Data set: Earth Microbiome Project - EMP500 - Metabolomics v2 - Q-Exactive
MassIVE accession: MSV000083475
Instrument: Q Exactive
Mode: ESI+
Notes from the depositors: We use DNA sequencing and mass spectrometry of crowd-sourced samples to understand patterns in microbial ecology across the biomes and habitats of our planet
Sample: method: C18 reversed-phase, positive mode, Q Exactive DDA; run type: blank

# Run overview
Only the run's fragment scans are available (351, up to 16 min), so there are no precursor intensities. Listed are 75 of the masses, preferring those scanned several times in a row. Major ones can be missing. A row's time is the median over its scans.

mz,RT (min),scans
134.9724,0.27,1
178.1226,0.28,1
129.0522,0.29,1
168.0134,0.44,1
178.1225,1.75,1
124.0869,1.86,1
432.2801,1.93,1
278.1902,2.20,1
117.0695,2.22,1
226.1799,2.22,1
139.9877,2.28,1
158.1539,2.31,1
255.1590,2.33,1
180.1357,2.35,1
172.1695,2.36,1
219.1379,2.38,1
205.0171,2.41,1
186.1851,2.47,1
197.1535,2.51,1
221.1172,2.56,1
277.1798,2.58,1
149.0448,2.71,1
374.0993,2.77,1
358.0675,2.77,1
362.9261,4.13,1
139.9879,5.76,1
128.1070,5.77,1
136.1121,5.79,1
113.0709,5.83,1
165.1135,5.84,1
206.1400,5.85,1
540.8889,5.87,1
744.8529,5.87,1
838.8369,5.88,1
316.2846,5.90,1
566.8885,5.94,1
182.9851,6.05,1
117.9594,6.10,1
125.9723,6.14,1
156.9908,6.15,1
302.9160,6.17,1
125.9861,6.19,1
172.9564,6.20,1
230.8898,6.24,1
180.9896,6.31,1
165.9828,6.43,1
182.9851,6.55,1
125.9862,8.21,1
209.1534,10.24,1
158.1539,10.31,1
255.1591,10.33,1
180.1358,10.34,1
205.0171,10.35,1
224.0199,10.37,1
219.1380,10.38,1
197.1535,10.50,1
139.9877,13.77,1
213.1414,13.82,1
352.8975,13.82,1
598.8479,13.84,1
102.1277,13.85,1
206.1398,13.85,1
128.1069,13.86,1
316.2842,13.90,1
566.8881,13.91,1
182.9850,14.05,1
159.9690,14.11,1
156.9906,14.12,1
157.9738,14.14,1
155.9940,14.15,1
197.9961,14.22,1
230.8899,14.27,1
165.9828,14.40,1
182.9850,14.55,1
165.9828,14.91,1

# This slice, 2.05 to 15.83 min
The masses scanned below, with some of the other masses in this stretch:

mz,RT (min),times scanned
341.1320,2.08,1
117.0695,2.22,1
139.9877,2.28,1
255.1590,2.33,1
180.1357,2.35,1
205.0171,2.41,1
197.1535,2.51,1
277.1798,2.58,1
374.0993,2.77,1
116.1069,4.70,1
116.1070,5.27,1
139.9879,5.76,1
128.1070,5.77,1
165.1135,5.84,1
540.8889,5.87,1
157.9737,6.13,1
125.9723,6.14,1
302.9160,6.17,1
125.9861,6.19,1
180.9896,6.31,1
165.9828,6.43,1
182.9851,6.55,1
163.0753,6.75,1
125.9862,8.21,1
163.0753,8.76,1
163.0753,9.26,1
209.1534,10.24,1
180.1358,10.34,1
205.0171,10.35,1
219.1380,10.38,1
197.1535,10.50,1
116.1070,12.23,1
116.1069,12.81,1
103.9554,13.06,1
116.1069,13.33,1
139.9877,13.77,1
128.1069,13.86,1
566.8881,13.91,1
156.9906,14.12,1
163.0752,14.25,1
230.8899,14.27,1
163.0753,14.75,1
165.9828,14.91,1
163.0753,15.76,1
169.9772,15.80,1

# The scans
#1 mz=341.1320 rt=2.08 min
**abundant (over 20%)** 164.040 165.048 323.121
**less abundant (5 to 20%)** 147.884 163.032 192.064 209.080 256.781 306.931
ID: Ion formula probably C19H21N2O2S+. Estimated probability 0.56.
Peak formulas, by exact mass:
- 163.032: C8H7N2S+
- 164.040: C8H8N2S+•
- 165.048: C8H9N2S+
- 323.121: C19H19N2OS+ (loss of H2O)

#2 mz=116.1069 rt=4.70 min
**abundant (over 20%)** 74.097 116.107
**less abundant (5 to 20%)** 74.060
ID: The ion is C6H14NO+. Estimated probability 1.00.
Peak formulas, by exact mass:
- 74.060: C3H8NO+ (loss of C3H6)
- 74.097: C4H12N+ (loss of C2H2O)
- 116.107: precursor

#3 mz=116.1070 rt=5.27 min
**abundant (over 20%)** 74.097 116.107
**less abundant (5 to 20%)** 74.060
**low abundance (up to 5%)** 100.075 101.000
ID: The ion is C6H14NO+. Estimated probability 1.00.
Peak formulas, by exact mass:
- 74.060: C3H8NO+ (loss of C3H6)
- 74.097: C4H12N+ (loss of C2H2O)
- 100.075: C5H10NO+ (loss of CH4)
- 116.107: precursor

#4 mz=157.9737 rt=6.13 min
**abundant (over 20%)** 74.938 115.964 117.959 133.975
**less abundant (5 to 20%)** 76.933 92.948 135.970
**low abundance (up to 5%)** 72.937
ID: Likely inorganic or metal-containing ion. Estimated probability 0.80.

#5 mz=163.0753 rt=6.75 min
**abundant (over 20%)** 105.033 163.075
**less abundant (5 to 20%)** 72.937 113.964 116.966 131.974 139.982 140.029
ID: The ion is C10H11O2+. Estimated probability 0.94.
Peak formulas, by exact mass:
- 105.033: C7H5O+ (loss of C3H6O)
- 163.075: precursor

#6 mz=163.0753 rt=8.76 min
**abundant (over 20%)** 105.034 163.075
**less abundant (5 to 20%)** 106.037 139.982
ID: The ion is C10H11O2+. Estimated probability 1.00.
Peak formulas, by exact mass:
- 105.034: C7H5O+ (loss of C3H6O)
- 163.075: precursor
Candidates for C10H10O2 [M+H]+, with the chance of each:
- 30% Allyl benzoate, C=CCOC(=O)c1ccccc1
- 17% Benzoylacetone, CC(=O)CC(=O)c1ccccc1
- 53% none of these

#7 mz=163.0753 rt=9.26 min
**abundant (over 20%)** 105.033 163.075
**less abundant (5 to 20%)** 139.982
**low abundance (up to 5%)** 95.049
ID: Likely formula C10H10O2 ([M+H]+, ion C10H11O2+). Estimated probability 0.98.
Peak formulas, by exact mass:
- 95.049: C6H7O+ (loss of C4H4O)
- 105.033: C7H5O+ (loss of C3H6O)
- 163.075: precursor
Candidates for C10H10O2 [M+H]+, with the chance of each:
- 37% Benzoylacetone, CC(=O)CC(=O)c1ccccc1
- 23% Allyl benzoate, C=CCOC(=O)c1ccccc1
- 10% 1-(7-methoxycyclohepta-1,3,4,6-tetraen-1-yl)ethanone, COC1=CC=C=CC=C1C(C)=O
- 30% none of these

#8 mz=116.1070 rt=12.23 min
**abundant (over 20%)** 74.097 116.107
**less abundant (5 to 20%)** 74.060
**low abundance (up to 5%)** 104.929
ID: The ion is C6H14NO+. Estimated probability 0.99.
Peak formulas, by exact mass:
- 74.060: C3H8NO+ (loss of C3H6)
- 74.097: C4H12N+ (loss of C2H2O)
- 116.107: precursor

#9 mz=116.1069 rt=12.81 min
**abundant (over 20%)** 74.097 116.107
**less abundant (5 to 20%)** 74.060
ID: The ion is C6H14NO+. Estimated probability 1.00. Class: Carboxylic acids and derivatives.
Peak formulas, by exact mass:
- 74.060: C3H8NO+ (loss of C3H6)
- 74.097: C4H12N+ (loss of C2H2O)
- 116.107: precursor

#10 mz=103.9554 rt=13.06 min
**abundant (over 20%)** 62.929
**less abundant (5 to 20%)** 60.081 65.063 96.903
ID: Likely inorganic or metal-containing ion. Estimated probability 0.65.

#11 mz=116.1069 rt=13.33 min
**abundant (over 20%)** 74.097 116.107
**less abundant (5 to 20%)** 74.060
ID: The ion is C6H14NO+. Estimated probability 1.00. Class: Carboxylic acids and derivatives.
Peak formulas, by exact mass:
- 74.060: C3H8NO+ (loss of C3H6)
- 74.097: C4H12N+ (loss of C2H2O)
- 116.107: precursor

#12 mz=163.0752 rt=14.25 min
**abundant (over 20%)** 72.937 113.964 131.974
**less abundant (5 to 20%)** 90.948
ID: The ion is C10H11O2+. Some main peaks are unassigned, so the spectrum may be mixed.

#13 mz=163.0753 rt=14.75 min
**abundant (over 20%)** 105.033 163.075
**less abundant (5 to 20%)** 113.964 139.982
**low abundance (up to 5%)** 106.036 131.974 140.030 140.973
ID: The ion is C10H11O2+. Estimated probability 0.94.
Peak formulas, by exact mass:
- 105.033: C7H5O+ (loss of C3H6O)
- 163.075: precursor

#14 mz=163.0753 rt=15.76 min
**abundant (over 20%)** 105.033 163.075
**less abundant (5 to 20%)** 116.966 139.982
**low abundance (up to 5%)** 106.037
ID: The ion is C10H11O2+. Estimated probability 1.00.
Peak formulas, by exact mass:
- 105.033: C7H5O+ (loss of C3H6O)
- 163.075: precursor
Candidates for C10H10O2 [M+H]+, with the chance of each:
- 30% Allyl benzoate, C=CCOC(=O)c1ccccc1
- 17% Benzoylacetone, CC(=O)CC(=O)c1ccccc1
- 53% none of these

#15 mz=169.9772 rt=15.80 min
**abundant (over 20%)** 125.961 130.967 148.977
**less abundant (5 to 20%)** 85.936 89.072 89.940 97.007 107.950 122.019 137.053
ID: Likely inorganic or metal-containing ion. Estimated probability 0.80.

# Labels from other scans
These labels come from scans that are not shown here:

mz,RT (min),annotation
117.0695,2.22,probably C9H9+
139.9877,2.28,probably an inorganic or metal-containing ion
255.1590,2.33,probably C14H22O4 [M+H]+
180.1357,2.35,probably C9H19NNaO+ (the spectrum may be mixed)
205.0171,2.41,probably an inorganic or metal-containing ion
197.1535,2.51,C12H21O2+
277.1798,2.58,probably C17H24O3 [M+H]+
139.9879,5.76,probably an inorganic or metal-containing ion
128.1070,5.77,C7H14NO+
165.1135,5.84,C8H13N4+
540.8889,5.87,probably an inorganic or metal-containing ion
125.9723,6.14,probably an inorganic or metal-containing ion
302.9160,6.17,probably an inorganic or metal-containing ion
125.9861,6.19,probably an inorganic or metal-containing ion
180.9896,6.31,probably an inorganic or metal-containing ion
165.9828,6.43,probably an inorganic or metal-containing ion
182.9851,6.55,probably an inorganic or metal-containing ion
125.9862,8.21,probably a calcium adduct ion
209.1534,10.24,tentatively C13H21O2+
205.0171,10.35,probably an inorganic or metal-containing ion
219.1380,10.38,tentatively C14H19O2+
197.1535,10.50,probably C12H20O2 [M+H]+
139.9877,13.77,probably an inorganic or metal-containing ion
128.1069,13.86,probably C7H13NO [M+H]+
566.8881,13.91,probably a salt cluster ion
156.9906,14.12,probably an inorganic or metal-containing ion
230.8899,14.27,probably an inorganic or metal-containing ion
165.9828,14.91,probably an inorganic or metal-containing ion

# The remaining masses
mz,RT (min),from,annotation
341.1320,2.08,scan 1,tentatively C19H21N2O2S+
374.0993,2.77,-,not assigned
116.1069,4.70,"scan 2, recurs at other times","C6H14NO+ (perhaps background, or a peak's tail)"
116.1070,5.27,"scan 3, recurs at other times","C6H14NO+ (perhaps background, or a peak's tail)"
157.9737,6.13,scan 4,probably an inorganic or metal-containing ion
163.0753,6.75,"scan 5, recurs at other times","C10H11O2+ (perhaps background, or a peak's tail)"
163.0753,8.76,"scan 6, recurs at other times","C10H11O2+ (perhaps background, or a peak's tail)"
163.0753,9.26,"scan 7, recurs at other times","probably C10H10O2 [M+H]+ (perhaps background, or a peak's tail)"
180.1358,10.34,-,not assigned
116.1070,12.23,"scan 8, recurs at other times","C6H14NO+ (perhaps background, or a peak's tail)"
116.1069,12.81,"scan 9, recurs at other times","C6H14NO+ (perhaps background, or a peak's tail)"
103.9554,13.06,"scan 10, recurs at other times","probably an inorganic or metal-containing ion (perhaps background, or a peak's tail)"
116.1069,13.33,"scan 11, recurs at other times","C6H14NO+ (perhaps background, or a peak's tail)"
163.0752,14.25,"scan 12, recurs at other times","probably C10H11O2+ (the spectrum may be mixed) (perhaps background, or a peak's tail)"
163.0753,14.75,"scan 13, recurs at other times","C10H11O2+ (perhaps background, or a peak's tail)"
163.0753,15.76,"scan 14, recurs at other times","C10H11O2+ (perhaps background, or a peak's tail)"
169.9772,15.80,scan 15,probably an inorganic or metal-containing ion